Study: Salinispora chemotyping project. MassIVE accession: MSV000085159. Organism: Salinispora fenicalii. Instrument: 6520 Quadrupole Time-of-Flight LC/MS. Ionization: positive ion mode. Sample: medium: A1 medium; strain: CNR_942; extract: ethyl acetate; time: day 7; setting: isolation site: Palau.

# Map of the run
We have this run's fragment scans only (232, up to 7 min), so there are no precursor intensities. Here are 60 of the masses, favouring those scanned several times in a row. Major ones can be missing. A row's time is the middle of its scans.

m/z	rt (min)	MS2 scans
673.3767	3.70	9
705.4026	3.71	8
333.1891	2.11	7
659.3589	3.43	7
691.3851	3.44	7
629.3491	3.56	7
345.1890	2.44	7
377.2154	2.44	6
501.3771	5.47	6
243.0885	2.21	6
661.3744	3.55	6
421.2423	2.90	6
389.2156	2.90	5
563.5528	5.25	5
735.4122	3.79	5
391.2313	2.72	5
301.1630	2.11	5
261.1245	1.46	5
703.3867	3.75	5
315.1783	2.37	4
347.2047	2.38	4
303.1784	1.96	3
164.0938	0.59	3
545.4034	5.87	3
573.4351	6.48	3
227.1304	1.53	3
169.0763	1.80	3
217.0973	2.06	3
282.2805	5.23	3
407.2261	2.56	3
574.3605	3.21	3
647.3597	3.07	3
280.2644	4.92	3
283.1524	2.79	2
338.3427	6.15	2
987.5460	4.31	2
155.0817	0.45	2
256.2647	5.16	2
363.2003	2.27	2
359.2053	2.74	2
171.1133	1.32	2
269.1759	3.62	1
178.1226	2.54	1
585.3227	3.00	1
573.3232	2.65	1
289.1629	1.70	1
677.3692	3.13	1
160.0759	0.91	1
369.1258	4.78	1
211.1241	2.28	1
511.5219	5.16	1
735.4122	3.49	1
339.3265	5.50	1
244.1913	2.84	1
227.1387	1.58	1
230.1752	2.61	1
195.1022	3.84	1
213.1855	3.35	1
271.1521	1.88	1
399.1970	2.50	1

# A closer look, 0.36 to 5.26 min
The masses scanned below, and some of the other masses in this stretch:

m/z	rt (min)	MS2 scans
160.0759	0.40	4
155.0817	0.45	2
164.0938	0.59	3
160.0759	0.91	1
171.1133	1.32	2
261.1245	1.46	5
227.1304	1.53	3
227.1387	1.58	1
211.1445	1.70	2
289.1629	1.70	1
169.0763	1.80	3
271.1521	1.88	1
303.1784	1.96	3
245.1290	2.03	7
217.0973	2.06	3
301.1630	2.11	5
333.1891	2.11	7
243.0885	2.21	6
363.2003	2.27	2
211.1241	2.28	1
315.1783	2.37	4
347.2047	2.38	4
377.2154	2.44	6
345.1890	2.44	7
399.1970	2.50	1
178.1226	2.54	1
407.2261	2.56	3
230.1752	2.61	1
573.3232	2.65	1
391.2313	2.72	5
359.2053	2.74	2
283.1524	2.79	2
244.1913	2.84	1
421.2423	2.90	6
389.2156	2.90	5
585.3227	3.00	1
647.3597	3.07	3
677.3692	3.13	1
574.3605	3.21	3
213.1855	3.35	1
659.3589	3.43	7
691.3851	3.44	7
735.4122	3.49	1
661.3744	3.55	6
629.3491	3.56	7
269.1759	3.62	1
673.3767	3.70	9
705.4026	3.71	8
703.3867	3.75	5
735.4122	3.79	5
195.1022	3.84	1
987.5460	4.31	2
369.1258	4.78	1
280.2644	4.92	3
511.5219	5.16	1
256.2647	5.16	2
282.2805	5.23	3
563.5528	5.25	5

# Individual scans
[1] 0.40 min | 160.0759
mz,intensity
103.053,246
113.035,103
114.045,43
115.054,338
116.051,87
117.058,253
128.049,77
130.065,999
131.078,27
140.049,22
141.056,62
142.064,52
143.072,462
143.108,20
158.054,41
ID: Likely formula C10H9NO ([M+H]+, ion C10H10NO+).
Peak formulas, by exact mass: 115.054: C9H7+ | 117.058: C8H7N+• | 128.049: C9H6N+ | 130.065: C9H8N+ | 142.064: C10H8N+ | 143.072: C10H9N+•

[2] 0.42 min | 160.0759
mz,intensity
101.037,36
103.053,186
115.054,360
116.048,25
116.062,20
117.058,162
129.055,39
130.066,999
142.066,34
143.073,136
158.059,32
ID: Likely formula C10H9NO ([M+H]+, ion C10H10NO+).
Peak formulas, by exact mass: 103.053: C8H7+ | 115.054: C9H7+ | 117.058: C8H7N+• | 130.066: C9H8N+ | 143.073: C10H9N+•

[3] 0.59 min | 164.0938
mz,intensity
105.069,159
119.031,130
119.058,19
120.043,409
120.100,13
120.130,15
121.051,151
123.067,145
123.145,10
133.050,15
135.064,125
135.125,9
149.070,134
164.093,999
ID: Composition C7H10N5+; not identified further. Likely class: Imidazopyrimidines.
Peak formulas, by exact mass: 120.043: C5H4N4+• | 121.051: C5H5N4+ | 123.067: C5H7N4+ | 149.070: C6H7N5+• | 164.093: precursor

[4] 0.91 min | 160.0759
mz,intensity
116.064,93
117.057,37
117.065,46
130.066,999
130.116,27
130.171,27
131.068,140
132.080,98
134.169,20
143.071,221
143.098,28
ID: Composition C10H10NO+; not identified further. A better scan would help confirm this.

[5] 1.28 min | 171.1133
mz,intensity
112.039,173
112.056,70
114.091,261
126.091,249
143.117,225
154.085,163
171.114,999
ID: Composition C8H15N2O2+; not identified further.
Peak formulas, by exact mass: 112.039: C5H6NO2+ | 114.091: C6H12NO+ | 126.091: C7H12NO+ | 143.117: C7H15N2O+ | 171.114: precursor

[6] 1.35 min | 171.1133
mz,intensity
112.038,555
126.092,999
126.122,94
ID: Best structure, with high confidence: Levetiracetam, CCC(C(N)=O)N1CCCC1=O (C8H14N2O2, [M+H]+). Likely class: Carboxylic acids and derivatives.
Peak formulas, by exact mass: 112.038: C5H6NO2+ | 126.092: C7H12NO+
Structure candidates for C8H14N2O2 [M+H]+, most likely first: Levetiracetam, CCC(C(N)=O)N1CCCC1=O 0.90 | other 0.10

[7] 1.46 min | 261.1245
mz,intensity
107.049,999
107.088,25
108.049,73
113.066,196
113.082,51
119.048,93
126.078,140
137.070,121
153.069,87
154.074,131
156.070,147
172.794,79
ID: [M+H]+ of C14H16N2O3: cyclo(tyrosyl-prolyl), O=C1NC(Cc2ccc(O)cc2)C(=O)N2CCCC12, or an isomer much like it. Likely class: Carboxylic acids and derivatives.
Peak formulas, by exact mass: 107.049: C7H7O+ | 119.048: C8H7O+ | 137.070: C7H9N2O+ | 153.069: C12H9+ | 154.074: C7H10N2O2+•

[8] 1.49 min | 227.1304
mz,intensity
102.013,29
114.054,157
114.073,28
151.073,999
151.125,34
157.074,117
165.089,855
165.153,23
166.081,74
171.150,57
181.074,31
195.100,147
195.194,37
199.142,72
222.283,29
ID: No confident match or formula.

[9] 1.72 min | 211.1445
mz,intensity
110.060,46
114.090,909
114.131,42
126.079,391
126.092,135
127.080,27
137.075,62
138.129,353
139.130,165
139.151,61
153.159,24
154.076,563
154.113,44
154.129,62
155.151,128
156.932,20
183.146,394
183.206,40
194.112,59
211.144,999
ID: [M+H]+ of C11H18N2O2: Cyclo(proline-leucine), CC(C)CC1NC(=O)C2CCCN2C1=O, or an isomer much like it. Likely class: Carboxylic acids and derivatives.
Peak formulas, by exact mass: 110.060: C6H8NO+ | 114.090: C6H12NO+ | 126.092: C7H12NO+ | 138.129: C9H16N+ | 211.144: precursor
Structure candidates for C11H18N2O2 [M+H]+, most likely first: Cyclo(proline-leucine), CC(C)CC1NC(=O)C2CCCN2C1=O 0.33 | other 0.67

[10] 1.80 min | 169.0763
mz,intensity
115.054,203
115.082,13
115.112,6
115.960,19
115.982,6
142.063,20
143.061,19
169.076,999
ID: Likely formula C11H8N2 ([M+H]+, ion C11H9N2+).
Peak formulas, by exact mass: 115.054: C9H7+ | 143.061: C9H7N2+ | 169.076: precursor
Structure candidates for C11H8N2 [M+H]+, most likely first: Norharman, c1ccc2c(c1)[nH]c1cnccc12 0.18 | 5-Carboline, c1ccc2c(c1)[nH]c1ccncc12 0.06 | Carboline, c1ccc2c(c1)[nH]c1ncccc12 0.04 | other 0.72

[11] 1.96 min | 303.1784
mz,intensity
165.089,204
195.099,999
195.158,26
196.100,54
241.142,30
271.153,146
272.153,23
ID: Composition C11H23N6O4+; not identified further.
Peak formulas, by exact mass: 165.089: C6H9N6+ | 195.099: C9H13N3O2+•

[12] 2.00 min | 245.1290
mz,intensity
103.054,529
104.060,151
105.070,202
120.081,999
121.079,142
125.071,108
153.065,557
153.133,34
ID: Composition C14H17N2O2+; not identified further.
Peak formulas, by exact mass: 103.054: C8H7+ | 105.070: C8H9+ | 120.081: C8H10N+ | 125.071: C6H9N2O+ | 153.065: C7H9N2O2+

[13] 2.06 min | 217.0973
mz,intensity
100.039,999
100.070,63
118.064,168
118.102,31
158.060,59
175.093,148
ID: Likely formula C12H12N2O2 ([M+H]+, ion C12H13N2O2+).
Peak formulas, by exact mass: 100.039: C4H6NO2+ | 118.064: C8H8N+ | 158.060: C10H8NO+
Structure candidates for C12H12N2O2 [M+H]+, most likely first: N-Acetyl-beta-oxotryptamine, CC(=O)NCC(=O)c1c[nH]c2ccccc12 0.51 | C#Cc1ccccc1NC(=O)CNC(C)=O (in silico) 0.05 | other 0.44

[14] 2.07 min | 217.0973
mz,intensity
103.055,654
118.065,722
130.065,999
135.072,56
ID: Likely formula C12H12N2O2 ([M+H]+, ion C12H13N2O2+).
Peak formulas, by exact mass: 103.055: C8H7+ | 118.065: C8H8N+ | 130.065: C9H8N+

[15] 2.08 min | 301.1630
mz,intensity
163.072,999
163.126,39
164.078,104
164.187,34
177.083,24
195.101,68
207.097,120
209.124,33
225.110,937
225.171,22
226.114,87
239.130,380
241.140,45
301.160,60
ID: Likely formula C11H20N6O4 ([M+H]+, ion C11H21N6O4+).
Peak formulas, by exact mass: 207.097: C8H11N6O+ | 225.110: C8H13N6O2+ | 241.140: C9H17N6O2+ | 301.160: precursor
Structure candidates, most likely first: COCNc1nc(N(CO)COC)nc(N(CO)COC)n1 as [M+H-H2O]+ 0.18 | COCNc1nc(NC(C)=O)nc(N(COC)COC)n1 as [M+H]+ 0.07 | COCN(CO)c1nc(NCO)nc(N(COC)COC)n1 as [M+H-H2O]+ 0.06 | COCNc1nc(N(C)COC)nc(N(C=O)COC)n1 as [M+H]+ 0.04 | other 0.65

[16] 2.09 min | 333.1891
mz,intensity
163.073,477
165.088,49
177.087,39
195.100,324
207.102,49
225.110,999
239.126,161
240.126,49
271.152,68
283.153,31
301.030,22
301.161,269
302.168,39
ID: Likely formula C12H24N6O5 ([M+H]+, ion C12H25N6O5+).
Peak formulas, by exact mass: 163.073: C6H7N6+ | 225.110: C10H15N3O3+• | 239.126: C9H15N6O2+ | 301.161: C11H21N6O4+
Structure candidates for C12H24N6O5 [M+H]+, most likely first: COCN(COC)c1nc(NCO)nc(N(COC)COC)n1 0.47 | COCNc1nc(N(CO)COC)nc(N(COC)COC)n1 0.30 | other 0.23

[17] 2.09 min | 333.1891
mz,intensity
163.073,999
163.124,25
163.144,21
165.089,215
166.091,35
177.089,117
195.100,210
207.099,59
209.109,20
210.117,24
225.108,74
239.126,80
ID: Likely formula C12H24N6O5 ([M+H]+, ion C12H25N6O5+).
Peak formulas, by exact mass: 163.073: C6H7N6+ | 165.089: C8H11N3O+•
Structure candidates for C12H24N6O5 [M+H]+, most likely first: COCN(COC)c1nc(NCO)nc(N(COC)COC)n1 0.47 | COCNc1nc(N(CO)COC)nc(N(COC)COC)n1 0.30 | other 0.23

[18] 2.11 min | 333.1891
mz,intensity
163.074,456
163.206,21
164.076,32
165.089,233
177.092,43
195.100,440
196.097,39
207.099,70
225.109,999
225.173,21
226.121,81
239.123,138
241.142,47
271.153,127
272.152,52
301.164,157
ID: Likely formula C12H24N6O5 ([M+H]+, ion C12H25N6O5+).
Peak formulas, by exact mass: 165.089: C6H9N6+ | 225.109: C10H15N3O3+•
Structure candidates for C12H24N6O5 [M+H]+, most likely first: COCN(COC)c1nc(NCO)nc(N(COC)COC)n1 0.47 | COCNc1nc(N(CO)COC)nc(N(COC)COC)n1 0.30 | other 0.23

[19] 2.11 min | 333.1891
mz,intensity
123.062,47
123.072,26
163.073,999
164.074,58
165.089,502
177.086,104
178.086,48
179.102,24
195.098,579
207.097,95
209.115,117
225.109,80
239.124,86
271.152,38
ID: Likely formula C12H24N6O5 ([M+H]+, ion C12H25N6O5+).
Peak formulas, by exact mass: 163.073: C6H7N6+ | 165.089: C6H9N6+ | 177.086: C6H13N2O4+ | 195.098: C6H15N2O5+ | 207.097: C7H15N2O5+ | 209.115: C10H15N3O2+• | 239.124: C9H15N6O2+
Structure candidates for C12H24N6O5 [M+H]+, most likely first: COCN(COC)c1nc(NCO)nc(N(COC)COC)n1 0.47 | COCNc1nc(N(CO)COC)nc(N(COC)COC)n1 0.30 | other 0.23

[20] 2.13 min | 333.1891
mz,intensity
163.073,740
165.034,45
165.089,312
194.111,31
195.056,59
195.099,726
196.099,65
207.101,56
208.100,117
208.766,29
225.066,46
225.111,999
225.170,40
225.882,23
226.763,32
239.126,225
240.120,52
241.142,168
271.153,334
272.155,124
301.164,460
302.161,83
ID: Likely formula C12H24N6O5 ([M+H]+, ion C12H25N6O5+).
Peak formulas, by exact mass: 163.073: C6H7N6+ | 165.089: C6H9N6+ | 195.099: C6H15N2O5+ | 225.111: C10H15N3O3+• | 225.170: C11H21N4O+
Structure candidates for C12H24N6O5 [M+H]+, most likely first: COCN(COC)c1nc(NCO)nc(N(COC)COC)n1 0.47 | COCNc1nc(N(CO)COC)nc(N(COC)COC)n1 0.30 | other 0.23

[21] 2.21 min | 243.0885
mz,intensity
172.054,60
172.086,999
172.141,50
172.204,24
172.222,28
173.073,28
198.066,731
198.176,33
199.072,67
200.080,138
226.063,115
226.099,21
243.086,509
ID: Best structure, with high confidence: lumichrome, Cc1cc2nc3[nH]c(=O)[nH]c(=O)c3nc2cc1C (C12H10N4O2, [M+H]+). Likely class: Pteridines and derivatives.
Peak formulas, by exact mass: 172.086: C10H10N3+ | 198.066: C11H8N3O+ | 200.080: C11H10N3O+ | 243.086: precursor
Structure candidates for C12H10N4O2 [M+H]+, most likely first: lumichrome, Cc1cc2nc3[nH]c(=O)[nH]c(=O)c3nc2cc1C 0.91 | other 0.09

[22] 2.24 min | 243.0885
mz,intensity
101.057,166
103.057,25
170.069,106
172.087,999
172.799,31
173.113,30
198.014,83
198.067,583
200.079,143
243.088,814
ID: Putatively lumichrome (C12H10N4O2, [M+H]+): O=c1[nH]c(=O)[nH]c2nc3cc(C)c(C)cc3nc12.
Peak formulas, by exact mass: 172.087: C10H10N3+ | 198.067: C11H8N3O+ | 243.088: precursor

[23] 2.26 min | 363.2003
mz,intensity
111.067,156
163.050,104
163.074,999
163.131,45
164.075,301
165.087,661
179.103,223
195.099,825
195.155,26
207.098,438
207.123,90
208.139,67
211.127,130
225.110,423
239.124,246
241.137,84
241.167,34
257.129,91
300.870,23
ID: Likely formula C13H26N6O6 ([M+H]+, ion C13H27N6O6+). Likely class: Organonitrogen compounds.
Peak formulas, by exact mass: 111.067: C4H7N4+ | 163.050: C8H7N2O2+ | 195.099: C7H11N6O+ | 207.098: C7H15N2O5+ | 208.139: C6H18N5O3+ | 225.110: C10H15N3O3+• | 239.124: C8H19N2O6+
Structure candidates for C13H26N6O6 [M+H]+, most likely first: COCN(CO)c1nc(N(CO)COC)nc(N(COC)COC)n1 0.47 | COCN(COC)c1nc(N(CO)CO)nc(N(COC)COC)n1 0.21 | COCN(CO)c1nc(N(COC)COC)nc(N(CO)C(C)O)n1 0.03 | other 0.29

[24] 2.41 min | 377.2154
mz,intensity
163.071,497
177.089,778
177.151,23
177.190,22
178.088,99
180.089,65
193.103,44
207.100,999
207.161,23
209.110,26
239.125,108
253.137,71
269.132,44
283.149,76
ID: C14H28N6O6, [M+H]+, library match (level 2). SMILES COCN(CO)c1nc(N(COC)COC)nc(N(COC)COC)n1.
Peak formulas, by exact mass: 177.089: C7H9N6+ | 239.125: C8H19N2O6+

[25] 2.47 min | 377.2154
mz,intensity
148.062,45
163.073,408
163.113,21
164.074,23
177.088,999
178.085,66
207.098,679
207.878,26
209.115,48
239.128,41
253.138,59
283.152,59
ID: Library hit: COCN(CO)c1nc(N(COC)COC)nc(N(COC)COC)n1; C14H28N6O6; [M+H]+.
Peak formulas, by exact mass: 163.073: C6H7N6+ | 253.138: C9H21N2O6+

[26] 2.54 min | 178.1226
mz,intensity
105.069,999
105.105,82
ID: Composition C11H16NO+; not identified further. A better scan would help confirm this.
Peak formulas, by exact mass: 105.069: C8H9+

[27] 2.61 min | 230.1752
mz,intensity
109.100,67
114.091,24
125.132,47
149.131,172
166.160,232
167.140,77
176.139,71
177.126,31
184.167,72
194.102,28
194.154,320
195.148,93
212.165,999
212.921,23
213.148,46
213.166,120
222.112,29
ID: Likely formula C12H23NO3 ([M+H]+, ion C12H24NO3+). Likely class: Fatty Acyls.
Peak formulas, by exact mass: 125.132: C9H17+ | 149.131: C11H17+ | 166.160: C11H20N+ | 194.154: C12H20NO+ | 212.165: C12H22NO2+ | 213.148: C12H21O3+
Structure candidates for C12H23NO3 [M+H]+, most likely first: 12-amino-12-oxododecanoic acid, NC(=O)CCCCCCCCCCC(=O)O (in silico) 0.21 | other 0.79

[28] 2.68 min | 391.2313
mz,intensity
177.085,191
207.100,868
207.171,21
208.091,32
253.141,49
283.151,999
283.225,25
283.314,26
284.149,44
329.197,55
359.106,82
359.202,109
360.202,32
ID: Hexa(methoxymethyl)melamine, C15H30N6O6, [M+H]+, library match (level 2). SMILES COCN(COC)c1nc(N(COC)COC)nc(N(COC)COC)n1. (Organonitrogen compounds).
Peak formulas, by exact mass: 207.100: C8H11N6O+ | 283.151: C13H21N3O4+• | 359.202: C14H27N6O5+

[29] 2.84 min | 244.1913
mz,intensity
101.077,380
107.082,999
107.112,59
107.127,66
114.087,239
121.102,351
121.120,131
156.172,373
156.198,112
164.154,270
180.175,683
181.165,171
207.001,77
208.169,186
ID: Tentative composition C13H26NO3+. Much of the strong signal is not assigned to this ion.

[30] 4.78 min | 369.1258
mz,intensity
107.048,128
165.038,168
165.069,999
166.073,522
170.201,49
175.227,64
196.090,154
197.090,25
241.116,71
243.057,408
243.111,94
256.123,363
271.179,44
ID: Likely formula C21H21O4P ([M+H]+, ion C21H22O4P+). Likely class: Organic phosphoric acids and derivatives.
Peak formulas, by exact mass: 107.048: C7H7O+ | 165.069: C13H9+ | 256.123: C20H16+•
Structure candidates for C21H21O4P [M+H]+, most likely first: Tri-m-Tolyl Phosphate, Cc1cccc(OP(=O)(Oc2cccc(C)c2)Oc2cccc(C)c2)c1 0.10 | Tris(4-methylphenyl) phosphate, Cc1ccc(OP(=O)(Oc2ccc(C)cc2)Oc2ccc(C)cc2)cc1 0.10 | Tri-o-tolyl phosphate, Cc1ccccc1OP(=O)(Oc1ccccc1C)Oc1ccccc1C 0.10 | Cc1ccc(OP(=O)(Oc2cccc(C)c2)Oc2cccc(C)c2)cc1 0.09 | (3-methylphenyl) bis(4-methylphenyl) phosphate, Cc1ccc(OP(=O)(Oc2ccc(C)cc2)Oc2cccc(C)c2)cc1 0.05 | other 0.56

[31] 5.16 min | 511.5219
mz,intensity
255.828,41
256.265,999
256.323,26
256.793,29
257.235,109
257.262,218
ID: Tentative composition C32H67N2O2+. This ion alone may not settle the call.
Peak formulas, by exact mass: 256.265: C16H34NO+

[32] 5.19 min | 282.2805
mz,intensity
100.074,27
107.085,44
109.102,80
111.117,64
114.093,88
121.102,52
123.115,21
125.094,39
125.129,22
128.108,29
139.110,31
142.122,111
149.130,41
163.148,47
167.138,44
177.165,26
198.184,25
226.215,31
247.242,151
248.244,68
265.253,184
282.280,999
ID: Composition C18H36NO+; not identified further.
Peak formulas, by exact mass: 107.085: C8H11+ | 109.102: C8H13+ | 111.117: C8H15+ | 121.102: C9H13+ | 123.115: C9H15+ | 139.110: C9H15O+ | 142.122: C8H16NO+ | 198.184: C12H24NO+ | 226.215: C14H28NO+ | 247.242: C18H31+ | 265.253: C18H33O+ | 282.280: precursor

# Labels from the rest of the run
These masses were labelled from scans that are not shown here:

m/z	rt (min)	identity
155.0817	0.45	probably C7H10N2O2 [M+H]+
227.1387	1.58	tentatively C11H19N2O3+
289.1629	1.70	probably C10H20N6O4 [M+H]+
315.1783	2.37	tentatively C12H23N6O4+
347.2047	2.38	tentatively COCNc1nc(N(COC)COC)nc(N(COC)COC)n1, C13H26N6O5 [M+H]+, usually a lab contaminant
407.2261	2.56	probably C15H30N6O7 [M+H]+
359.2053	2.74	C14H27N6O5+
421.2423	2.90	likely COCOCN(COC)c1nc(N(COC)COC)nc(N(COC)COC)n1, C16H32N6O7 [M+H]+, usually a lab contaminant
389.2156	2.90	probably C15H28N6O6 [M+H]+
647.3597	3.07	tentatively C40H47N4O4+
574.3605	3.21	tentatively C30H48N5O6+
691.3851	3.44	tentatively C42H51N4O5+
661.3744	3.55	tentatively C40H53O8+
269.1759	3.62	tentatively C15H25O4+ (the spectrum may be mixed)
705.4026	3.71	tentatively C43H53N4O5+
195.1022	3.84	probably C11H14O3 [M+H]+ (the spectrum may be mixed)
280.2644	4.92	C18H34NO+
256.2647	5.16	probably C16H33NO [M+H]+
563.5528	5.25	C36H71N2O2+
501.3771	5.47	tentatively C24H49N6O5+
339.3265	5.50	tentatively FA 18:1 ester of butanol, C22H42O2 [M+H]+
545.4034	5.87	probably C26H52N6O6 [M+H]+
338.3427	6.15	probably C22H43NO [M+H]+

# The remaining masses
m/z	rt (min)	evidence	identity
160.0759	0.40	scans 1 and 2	probably C10H9NO [M+H]+
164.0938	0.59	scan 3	C7H10N5+
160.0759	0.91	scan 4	probably C10H10NO+
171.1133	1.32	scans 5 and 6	Levetiracetam, C8H14N2O2 [M+H]+
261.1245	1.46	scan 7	cyclo(tyrosyl-prolyl) or an isomer, C14H16N2O3 [M+H]+
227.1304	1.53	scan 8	unlabelled
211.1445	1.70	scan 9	Cyclo(proline-leucine) or an isomer, C11H18N2O2 [M+H]+
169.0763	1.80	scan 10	probably C11H8N2 [M+H]+
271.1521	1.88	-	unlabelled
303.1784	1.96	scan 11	C11H23N6O4+
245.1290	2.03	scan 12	C14H17N2O2+
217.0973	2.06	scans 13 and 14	probably C12H12N2O2 [M+H]+
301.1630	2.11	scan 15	probably C11H20N6O4 [M+H]+
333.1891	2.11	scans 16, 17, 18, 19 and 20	probably C12H24N6O5 [M+H]+
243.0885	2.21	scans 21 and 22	lumichrome, C12H10N4O2 [M+H]+
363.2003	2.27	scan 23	probably C13H26N6O6 [M+H]+
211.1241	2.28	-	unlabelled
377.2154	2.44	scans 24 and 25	putatively COCN(CO)c1nc(N(COC)COC)nc(N(COC)COC)n1, C14H28N6O6 [M+H]+, usually a lab contaminant
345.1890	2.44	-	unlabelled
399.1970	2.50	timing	probably [M+Na]+ of the molecule that gives 377.2154 (putatively COCN(CO)c1nc(N(COC)COC)nc(N(COC)COC)n1), usually a lab contaminant
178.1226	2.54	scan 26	probably C11H16NO+
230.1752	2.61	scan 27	probably C12H23NO3 [M+H]+
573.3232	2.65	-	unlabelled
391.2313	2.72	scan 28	putatively Hexa(methoxymethyl)melamine, C15H30N6O6 [M+H]+, usually a lab contaminant
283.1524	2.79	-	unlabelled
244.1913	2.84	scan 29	tentatively C13H26NO3+ (the spectrum may be mixed)
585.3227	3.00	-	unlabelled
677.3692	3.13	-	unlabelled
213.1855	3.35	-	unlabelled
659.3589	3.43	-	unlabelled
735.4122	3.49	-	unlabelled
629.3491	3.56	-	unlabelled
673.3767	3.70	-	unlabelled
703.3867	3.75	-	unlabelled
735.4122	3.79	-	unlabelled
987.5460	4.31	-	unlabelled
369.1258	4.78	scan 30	probably C21H21O4P [M+H]+
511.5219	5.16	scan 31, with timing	probably [2M+H]+ of the molecule that gives 256.2647 (C16H33NO)
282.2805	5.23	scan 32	C18H36NO+
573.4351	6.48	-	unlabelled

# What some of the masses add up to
- At 2.44 min, 2 masses probably come from one molecule, putatively COCN(CO)c1nc(N(COC)COC)nc(N(COC)COC)n1 (C14H28N6O6), usually a lab contaminant: 377.2154 [M+H]+ and 399.1970 [M+Na]+.
- At 5.16 min, 2 masses probably come from one molecule, C16H33NO: 256.2647 [M+H]+ and 511.5219 [2M+H]+.